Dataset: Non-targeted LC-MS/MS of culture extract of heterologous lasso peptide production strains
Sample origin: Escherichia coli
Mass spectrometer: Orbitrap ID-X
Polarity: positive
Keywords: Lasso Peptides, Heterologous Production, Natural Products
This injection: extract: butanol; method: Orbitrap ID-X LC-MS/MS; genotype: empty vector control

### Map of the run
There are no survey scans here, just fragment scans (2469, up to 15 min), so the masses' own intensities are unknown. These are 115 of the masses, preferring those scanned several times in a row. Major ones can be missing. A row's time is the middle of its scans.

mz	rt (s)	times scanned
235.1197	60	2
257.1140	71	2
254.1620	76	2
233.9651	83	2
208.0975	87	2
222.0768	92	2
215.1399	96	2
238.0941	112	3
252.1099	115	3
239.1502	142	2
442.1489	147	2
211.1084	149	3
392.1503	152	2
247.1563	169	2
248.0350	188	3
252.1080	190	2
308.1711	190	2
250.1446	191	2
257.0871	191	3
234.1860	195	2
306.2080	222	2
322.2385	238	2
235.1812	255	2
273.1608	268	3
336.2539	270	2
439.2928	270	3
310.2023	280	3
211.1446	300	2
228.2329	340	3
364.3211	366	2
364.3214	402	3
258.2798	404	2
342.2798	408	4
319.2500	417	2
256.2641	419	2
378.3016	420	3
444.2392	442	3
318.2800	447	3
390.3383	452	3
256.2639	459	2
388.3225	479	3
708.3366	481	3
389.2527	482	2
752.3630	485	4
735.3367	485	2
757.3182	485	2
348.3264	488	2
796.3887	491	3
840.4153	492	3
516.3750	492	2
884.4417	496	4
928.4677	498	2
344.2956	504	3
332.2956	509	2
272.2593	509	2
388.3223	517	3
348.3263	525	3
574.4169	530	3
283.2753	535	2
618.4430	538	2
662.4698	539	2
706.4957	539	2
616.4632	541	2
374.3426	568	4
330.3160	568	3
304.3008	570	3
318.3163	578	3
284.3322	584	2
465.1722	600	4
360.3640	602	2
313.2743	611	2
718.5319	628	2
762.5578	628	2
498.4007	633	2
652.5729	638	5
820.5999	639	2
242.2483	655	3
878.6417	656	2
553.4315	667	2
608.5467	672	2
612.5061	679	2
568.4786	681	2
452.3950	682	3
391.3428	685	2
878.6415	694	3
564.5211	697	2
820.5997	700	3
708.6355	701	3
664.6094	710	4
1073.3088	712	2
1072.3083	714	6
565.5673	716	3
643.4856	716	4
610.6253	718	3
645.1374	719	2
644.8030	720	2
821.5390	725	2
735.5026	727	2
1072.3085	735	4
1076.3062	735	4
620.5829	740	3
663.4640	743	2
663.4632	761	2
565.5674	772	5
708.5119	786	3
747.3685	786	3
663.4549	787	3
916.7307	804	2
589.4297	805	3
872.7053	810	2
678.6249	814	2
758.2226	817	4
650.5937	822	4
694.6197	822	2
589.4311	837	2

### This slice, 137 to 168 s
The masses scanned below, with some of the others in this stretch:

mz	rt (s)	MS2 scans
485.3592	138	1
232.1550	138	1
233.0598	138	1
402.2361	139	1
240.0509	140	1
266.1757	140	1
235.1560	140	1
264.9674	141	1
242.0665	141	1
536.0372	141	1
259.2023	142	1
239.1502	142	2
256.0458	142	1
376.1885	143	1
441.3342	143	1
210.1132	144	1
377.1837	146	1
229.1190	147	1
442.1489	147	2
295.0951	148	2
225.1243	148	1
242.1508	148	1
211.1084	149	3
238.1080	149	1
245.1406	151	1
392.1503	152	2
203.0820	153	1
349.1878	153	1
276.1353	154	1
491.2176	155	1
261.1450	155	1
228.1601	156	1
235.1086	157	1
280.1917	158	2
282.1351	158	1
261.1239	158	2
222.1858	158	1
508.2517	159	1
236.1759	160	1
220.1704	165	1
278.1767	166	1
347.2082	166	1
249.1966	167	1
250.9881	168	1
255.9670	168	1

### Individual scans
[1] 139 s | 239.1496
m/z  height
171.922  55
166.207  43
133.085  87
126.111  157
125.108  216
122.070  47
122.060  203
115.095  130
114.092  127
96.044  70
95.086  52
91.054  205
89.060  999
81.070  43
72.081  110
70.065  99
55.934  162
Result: [M+H]+ of C10H22O6; best candidate, uncertain: pentaethylene glycol, OCCOCCOCCOCCOCCO. Confidence 0.56.
Assigned peaks:
- m/z 81.070 C6H9+
- m/z 89.060 C4H9O2+
- m/z 91.054 C7H7+
- m/z 95.086 C7H11+
- m/z 133.085 C6H13O3+
Candidates for C10H22O6 [M+H]+, with the chance of each:
- pentaethylene glycol, OCCOCCOCCOCCOCCO, p=0.56
- other, p=0.44

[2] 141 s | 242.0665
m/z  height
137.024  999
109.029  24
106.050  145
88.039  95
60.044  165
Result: [M+H]+ of C10H11NO6; best candidate, uncertain: N-(2,3-Dihydroxybenzoyl)-serine, O=C(NC(CO)C(=O)O)c1cccc(O)c1O. Confidence 0.52.
Assigned peaks:
- m/z 60.044 C2H6NO+
- m/z 88.039 C3H6NO2+
- m/z 106.050 C3H8NO3+
- m/z 137.024 C7H5O3+
Candidates for C10H11NO6 [M+H]+, with the chance of each:
- N-(2,3-Dihydroxybenzoyl)-serine, O=C(NC(CO)C(=O)O)c1cccc(O)c1O, p=0.52
- 2-[(2,4-dihydroxybenzoyl)amino]-3-hydroxypropanoic acid, O=C(NC(CO)C(=O)O)c1ccc(O)cc1O, p=0.14
- 2-[(2,6-dihydroxybenzoyl)amino]-3-hydroxypropanoic acid, O=C(NC(CO)C(=O)O)c1c(O)cccc1O, p=0.07
- other, p=0.27

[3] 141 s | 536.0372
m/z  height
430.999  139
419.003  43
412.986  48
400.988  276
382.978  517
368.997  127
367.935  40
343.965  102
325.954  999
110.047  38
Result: Likely inorganic or metal-containing ion. Confidence 0.80.

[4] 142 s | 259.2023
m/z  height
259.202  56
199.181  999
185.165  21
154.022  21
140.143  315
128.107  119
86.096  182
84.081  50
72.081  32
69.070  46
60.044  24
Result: Likely formula C13H26N2O3 ([M+H]+, ion C13H27N2O3+). Confidence 0.99. Class: Carboxylic acids and derivatives.
Assigned peaks:
- m/z 69.070 C5H9+
- m/z 84.081 C5H10N+
- m/z 86.096 C5H12N+
- m/z 128.107 C7H14NO+
- m/z 140.143 C9H18N+
- m/z 199.181 C11H23N2O+ (loss of C2H4O2)
- m/z 259.202 C13H27N2O3+ precursor

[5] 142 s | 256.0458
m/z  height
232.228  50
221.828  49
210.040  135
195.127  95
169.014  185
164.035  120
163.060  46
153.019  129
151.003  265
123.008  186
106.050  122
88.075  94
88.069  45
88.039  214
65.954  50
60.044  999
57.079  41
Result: The ion is C10H10NO7+. Confidence 1.00.
Assigned peaks:
- m/z 60.044 C2H6NO+
- m/z 88.039 C3H6NO2+
- m/z 153.019 C7H5O4+
- m/z 164.035 C8H6NO3+ (loss of C2H4O4)
- m/z 169.014 C7H5O5+ (loss of C3H5NO2)
- m/z 210.040 C9H8NO5+ (loss of CH2O2)

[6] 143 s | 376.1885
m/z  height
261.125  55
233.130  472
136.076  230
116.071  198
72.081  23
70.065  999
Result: [M+H]+ of C19H25N3O5; a weak lead is Pro-Tyr-Pro, O=C(NC(Cc1ccc(O)cc1)C(=O)N1CCCC1C(=O)O)C1CCCN1 or something close to it. Confidence 0.68.
Assigned peaks:
- m/z 70.065 C4H8N+
- m/z 116.071 C5H10NO2+
- m/z 136.076 C8H10NO+

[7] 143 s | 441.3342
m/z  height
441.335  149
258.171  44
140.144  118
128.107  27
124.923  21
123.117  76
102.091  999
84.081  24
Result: Likely formula C24H44N2O5 ([M+H]+, ion C24H45N2O5+). Confidence 0.90. Class: Piperidines.
Assigned peaks:
- m/z 102.091 C5H12NO+
- m/z 123.117 C9H15+
- m/z 140.144 C9H18N+
- m/z 441.335 C24H45N2O5+ precursor
Candidates for C24H44N2O5 [M+H]+, with the chance of each:
- CC1(C)CC(OC(=O)CCC(=O)OC2CC(C)(C)N(CCO)C(C)(C)C2)CC(C)(C)N1 (in silico), p=0.16
- other, p=0.84

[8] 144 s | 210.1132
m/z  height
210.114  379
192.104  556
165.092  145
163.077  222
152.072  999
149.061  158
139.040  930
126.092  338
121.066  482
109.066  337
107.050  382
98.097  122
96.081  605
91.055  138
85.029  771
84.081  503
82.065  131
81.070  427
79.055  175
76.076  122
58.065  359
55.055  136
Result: Ion formula probably C11H16NO3+. Another ion of the same compound would help confirm this. Confidence 0.64.
Assigned peaks:
- m/z 55.055 C4H7+
- m/z 58.065 C3H8N+
- m/z 76.076 C3H10NO+
- m/z 79.055 C6H7+
- m/z 81.070 C6H9+
- m/z 82.065 C5H8N+
- m/z 84.081 C5H10N+
- m/z 85.029 C4H5O2+
- m/z 91.055 C7H7+
- m/z 96.081 C6H10N+
- m/z 98.097 C6H12N+
- m/z 107.050 C7H7O+
- m/z 109.066 C7H9O+
- m/z 121.066 C8H9O+ (loss of C3H7NO2)
- m/z 165.092 C10H13O2+ (loss of CH3NO)
- m/z 210.114 C11H16NO3+ precursor

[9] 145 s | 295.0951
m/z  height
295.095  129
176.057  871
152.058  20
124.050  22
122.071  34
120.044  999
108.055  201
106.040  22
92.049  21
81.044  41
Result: The ion is C14H11N6O2+. Confidence 0.97. Class: Pteridines and derivatives.
Assigned peaks:
- m/z 81.044 C4H5N2+
- m/z 108.055 C5H6N3+
- m/z 120.044 C7H6NO+
- m/z 176.057 C7H6N5O+
- m/z 295.095 C14H11N6O2+ precursor

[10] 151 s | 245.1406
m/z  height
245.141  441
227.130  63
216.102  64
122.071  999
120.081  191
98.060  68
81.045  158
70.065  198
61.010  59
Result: Ion formula probably C13H17N4O+. Confidence 0.51.
Assigned peaks:
- m/z 70.065 C4H8N+
- m/z 81.045 C4H5N2+
- m/z 98.060 C5H8NO+
- m/z 120.081 C8H10N+
- m/z 122.071 C6H8N3+
- m/z 227.130 C13H15N4+ (loss of H2O)
- m/z 245.141 C13H17N4O+ precursor

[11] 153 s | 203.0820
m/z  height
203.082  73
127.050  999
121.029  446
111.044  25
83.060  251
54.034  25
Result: Likely formula C11H10N2O2 ([M+H]+, ion C11H11N2O2+). Confidence 0.84.
Assigned peaks:
- m/z 83.060 C4H7N2+
- m/z 121.029 C7H5O2+ (loss of C4H6N2)
- m/z 127.050 C5H7N2O2+ (loss of C6H4)
- m/z 203.082 C11H11N2O2+ precursor
Candidates for C11H10N2O2 [M+H]+, with the chance of each:
- (4-hydroxyphenyl)-(1-methylimidazol-2-yl)methanone, Cn1ccnc1C(=O)c1ccc(O)cc1, p=0.19
- 3-(furan-2-yl)-1-(1-methylimidazol-2-yl)prop-2-en-1-one, Cn1ccnc1C(=O)C=Cc1ccco1, p=0.09
- Cn1ccnc1C(=O)c1ccccc1O (in silico), p=0.04
- other, p=0.68

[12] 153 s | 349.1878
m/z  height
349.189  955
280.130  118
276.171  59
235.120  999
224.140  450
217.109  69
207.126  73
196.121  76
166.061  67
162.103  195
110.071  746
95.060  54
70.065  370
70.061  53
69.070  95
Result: Ion formula probably C17H25N4O4+. Confidence 0.74.
Assigned peaks:
- m/z 69.070 C5H9+
- m/z 70.065 C4H8N+
- m/z 95.060 C5H7N2+
- m/z 110.071 C5H8N3+
- m/z 162.103 C9H12N3+
- m/z 166.061 C7H8N3O2+
- m/z 217.109 C11H13N4O+
- m/z 224.140 C11H18N3O2+
- m/z 276.171 C15H22N3O2+ (loss of C2H3NO2)
- m/z 349.189 C17H25N4O4+ precursor
Candidates for C17H26N4O5 [M+H-H2O]+, with the chance of each:
- CCCC(O)CC(=O)NC(Cc1cnc[nH]1)C(=O)N1CCCC1C(=O)O (in silico), p=0.13
- other, p=0.87

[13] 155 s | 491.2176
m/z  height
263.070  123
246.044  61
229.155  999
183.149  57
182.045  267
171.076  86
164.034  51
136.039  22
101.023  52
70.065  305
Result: The ion is C20H35N4O8S+. Confidence 1.00. Class: Polypeptides.
Assigned peaks:
- m/z 70.065 C4H8N+
- m/z 101.023 C4H5O3+
- m/z 164.034 C8H6NO3+
- m/z 171.076 C7H11N2O3+
- m/z 182.045 C8H8NO4+
- m/z 183.149 C10H19N2O+
- m/z 229.155 C11H21N2O3+
- m/z 246.044 C9H12NO5S+

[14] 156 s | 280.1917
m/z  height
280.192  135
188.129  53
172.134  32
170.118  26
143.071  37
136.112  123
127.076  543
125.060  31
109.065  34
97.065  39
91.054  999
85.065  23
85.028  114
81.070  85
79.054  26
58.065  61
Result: Ion formula probably C16H26NO3+. Confidence 0.82.
Assigned peaks:
- m/z 58.065 C3H8N+
- m/z 81.070 C6H9+
- m/z 85.028 C4H5O2+
- m/z 91.054 C7H7+
- m/z 127.076 C7H11O2+
- m/z 136.112 C9H14N+
- m/z 188.129 C9H18NO3+ (loss of C7H8)
- m/z 280.192 C16H26NO3+ precursor

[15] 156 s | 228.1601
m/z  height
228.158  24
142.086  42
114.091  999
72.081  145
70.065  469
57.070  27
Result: Likely formula C12H21NO3 ([M+H]+, ion C12H22NO3+). Confidence 0.96.
Assigned peaks:
- m/z 70.065 C4H8N+
- m/z 72.081 C4H10N+
- m/z 114.091 C6H12NO+
- m/z 142.086 C7H12NO2+ (loss of C5H10O)
- m/z 228.158 C12H22NO3+ precursor

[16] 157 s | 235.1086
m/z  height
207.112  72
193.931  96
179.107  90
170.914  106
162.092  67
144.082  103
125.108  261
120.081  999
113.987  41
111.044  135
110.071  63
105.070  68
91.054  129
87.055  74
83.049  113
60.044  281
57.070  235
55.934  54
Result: The ion is C12H15N2O3+. Confidence 0.97. Class: Carboxylic acids and derivatives.
Assigned peaks:
- m/z 57.070 C4H9+
- m/z 60.044 C2H6NO+
- m/z 83.049 C5H7O+
- m/z 87.055 C3H7N2O+
- m/z 91.054 C7H7+
- m/z 105.070 C8H9+
- m/z 111.044 C6H7O2+
- m/z 120.081 C8H10N+
- m/z 144.082 C10H10N+ (loss of C2H5NO3)
- m/z 162.092 C10H12NO+ (loss of C2H3NO2)
- m/z 179.107 C11H15O2+ (loss of CN2O)
- m/z 207.112 C11H15N2O2+ (loss of CO)
Candidates, with the chance of each:
- CYCLO(-PHE-SER), O=C1NC(Cc2ccccc2)C(=O)NC1CO as [M+H]+, p=0.40
- Ser-phe, NC(CO)C(=O)NC(Cc1ccccc1)C(=O)O as [M+H-H2O]+, p=0.14
- other, p=0.46

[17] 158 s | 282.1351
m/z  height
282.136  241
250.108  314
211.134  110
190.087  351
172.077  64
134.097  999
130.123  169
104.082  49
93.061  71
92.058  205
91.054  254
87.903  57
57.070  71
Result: Mass differences fit CH4O to 250.108. By mass alone: 134.097 C9H12N+, 130.123 C7H16NO+, 91.054 C7H7+, 57.070 C4H9+. Possible markers: 91.054 (benzyl or tropylium). Ranked ion formulas (unconfirmed): C14H20NO5+ 0.28. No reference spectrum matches.

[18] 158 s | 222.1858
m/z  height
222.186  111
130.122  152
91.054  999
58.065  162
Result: Likely formula C14H24NO ([M]+, ion C14H24NO+). Confidence 0.88. Class: Benzene and substituted derivatives.
Assigned peaks:
- m/z 58.065 C3H8N+
- m/z 91.054 C7H7+
- m/z 130.122 C7H16NO+ (loss of C7H8)
- m/z 222.186 C14H24NO+ precursor
Candidates for C14H24NO [M]+, with the chance of each:
- C[N+](C)(CCCCCO)Cc1ccccc1 (in silico), p=0.15
- other, p=0.85

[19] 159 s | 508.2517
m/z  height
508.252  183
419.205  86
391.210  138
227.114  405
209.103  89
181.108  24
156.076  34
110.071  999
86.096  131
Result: Likely formula C22H33N7O7 ([M+H]+, ion C22H34N7O7+). Confidence 0.96. Class: Polypeptides.
Assigned peaks:
- m/z 86.096 C5H12N+
- m/z 110.071 C5H8N3+
- m/z 209.103 C9H13N4O2+
- m/z 227.114 C9H15N4O3+
- m/z 508.252 C22H34N7O7+ precursor
Candidates for C22H33N7O7 [M+H]+, with the chance of each:
- CCC(C)C(NC(=O)CNC(=O)C1CCC(=O)N1)C(=O)NC(Cc1cnc[nH]1)C(=O)NC(C)C(=O)O (in silico), p=0.21
- other, p=0.79

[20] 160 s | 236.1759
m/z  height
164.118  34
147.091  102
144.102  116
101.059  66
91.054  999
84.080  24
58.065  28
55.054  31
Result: By mass alone: 147.091 C9H11N2+, 91.054 C7H7+. Possible markers: 91.054 (benzyl or tropylium). Ranked ion formulas (unconfirmed): C13H22N3O+ 0.39. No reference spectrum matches.

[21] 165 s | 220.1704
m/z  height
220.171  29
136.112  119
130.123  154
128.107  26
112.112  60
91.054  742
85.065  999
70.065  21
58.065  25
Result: The ion is C14H22NO+. Confidence 0.99. Class: Benzene and substituted derivatives.
Assigned peaks:
- m/z 85.065 C5H9O+
- m/z 91.054 C7H7+
- m/z 112.112 C7H14N+
- m/z 130.123 C7H16NO+ (loss of C7H6)
- m/z 136.112 C9H14N+ (loss of C5H8O)
- m/z 220.171 C14H22NO+ precursor
Candidates, with the chance of each:
- CC(=O)CCC[N+](C)(C)Cc1ccccc1 as [M]+ (in silico), p=0.14
- 5-[benzyl(ethyl)amino]pentan-2-one, CCN(CCCC(C)=O)Cc1ccccc1 as [M+H]+, p=0.12
- other, p=0.74

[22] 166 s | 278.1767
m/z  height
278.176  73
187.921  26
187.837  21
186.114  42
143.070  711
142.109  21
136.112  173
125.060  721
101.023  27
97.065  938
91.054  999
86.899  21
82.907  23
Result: The ion is C16H24NO3+. Confidence 0.99. Class: Benzene and substituted derivatives.
Assigned peaks:
- m/z 91.054 C7H7+
- m/z 97.065 C6H9O+
- m/z 125.060 C7H9O2+
- m/z 136.112 C9H14N+
- m/z 143.070 C7H11O3+
- m/z 278.176 C16H24NO3+ precursor
Candidates for C16H24NO3 [M]+, with the chance of each:
- C[N+](C)(CCCC(=O)CCC(=O)O)Cc1ccccc1 (in silico), p=0.14
- other, p=0.86

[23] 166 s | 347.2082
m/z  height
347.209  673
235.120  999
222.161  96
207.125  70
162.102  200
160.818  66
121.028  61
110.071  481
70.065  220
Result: Ranked ion formulas (unconfirmed): C18H27N4O3+ 0.57. Top candidate: [M+H]+ of C18H26N4O3. Assuming C18H27N4O3+: fragments: 235.120 C11H15N4O2+, 222.161 C12H20N3O+, 162.102 C9H12N3+, 121.028 C7H5O2+, 110.071 C5H8N3+, 70.065 C4H8N+. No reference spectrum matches.

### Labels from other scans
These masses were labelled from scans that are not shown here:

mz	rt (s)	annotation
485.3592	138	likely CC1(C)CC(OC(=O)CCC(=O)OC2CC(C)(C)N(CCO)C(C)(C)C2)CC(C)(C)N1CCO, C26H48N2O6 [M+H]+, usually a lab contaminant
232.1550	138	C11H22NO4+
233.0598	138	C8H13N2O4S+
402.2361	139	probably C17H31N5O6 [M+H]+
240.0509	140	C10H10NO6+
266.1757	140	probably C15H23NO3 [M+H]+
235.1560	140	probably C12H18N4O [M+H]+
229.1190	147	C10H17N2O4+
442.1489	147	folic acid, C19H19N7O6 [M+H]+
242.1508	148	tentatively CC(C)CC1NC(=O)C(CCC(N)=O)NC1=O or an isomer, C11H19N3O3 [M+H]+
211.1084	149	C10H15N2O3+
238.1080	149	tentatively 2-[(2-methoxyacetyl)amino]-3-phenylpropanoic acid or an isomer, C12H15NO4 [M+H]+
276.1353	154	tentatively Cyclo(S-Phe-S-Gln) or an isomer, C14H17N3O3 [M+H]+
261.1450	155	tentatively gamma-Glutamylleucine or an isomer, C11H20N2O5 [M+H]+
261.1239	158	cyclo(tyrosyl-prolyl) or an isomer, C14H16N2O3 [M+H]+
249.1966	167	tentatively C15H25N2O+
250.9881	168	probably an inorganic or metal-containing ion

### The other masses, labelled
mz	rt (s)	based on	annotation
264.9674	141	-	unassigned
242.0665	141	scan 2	tentatively N-(2,3-Dihydroxybenzoyl)-serine, C10H11NO6 [M+H]+
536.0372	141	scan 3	probably an inorganic or metal-containing ion
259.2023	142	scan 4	probably C13H26N2O3 [M+H]+
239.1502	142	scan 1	tentatively pentaethylene glycol, C10H22O6 [M+H]+, usually a lab contaminant
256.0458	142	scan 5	C10H10NO7+
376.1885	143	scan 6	tentatively Pro-Tyr-Pro or an isomer, C19H25N3O5 [M+H]+
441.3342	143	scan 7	probably C24H44N2O5 [M+H]+
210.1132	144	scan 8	tentatively C11H16NO3+
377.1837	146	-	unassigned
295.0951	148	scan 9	C14H11N6O2+
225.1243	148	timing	probably [M+H-NH3]+ of the molecule that gives 242.1508 (tentatively CC(C)CC1NC(=O)C(CCC(N)=O)NC1=O or an isomer)
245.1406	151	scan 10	tentatively C13H17N4O+
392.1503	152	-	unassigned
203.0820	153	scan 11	probably C11H10N2O2 [M+H]+
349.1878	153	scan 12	tentatively C17H25N4O4+
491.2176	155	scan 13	C20H35N4O8S+
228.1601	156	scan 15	probably C12H21NO3 [M+H]+
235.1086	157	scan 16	C12H15N2O3+
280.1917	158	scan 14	tentatively C16H26NO3+
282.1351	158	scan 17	unassigned
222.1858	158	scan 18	probably C14H24NO [M]+
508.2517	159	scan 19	probably C22H33N7O7 [M+H]+
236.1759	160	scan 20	unassigned
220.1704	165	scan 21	C14H22NO+
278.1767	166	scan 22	C16H24NO3+
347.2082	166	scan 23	unassigned
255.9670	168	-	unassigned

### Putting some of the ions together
- At 148 s, 2 masses probably come from one molecule, tentatively CC(C)CC1NC(=O)C(CCC(N)=O)NC1=O or an isomer (C11H19N3O3): 242.1508 [M+H]+ and 225.1243 [M+H-NH3]+.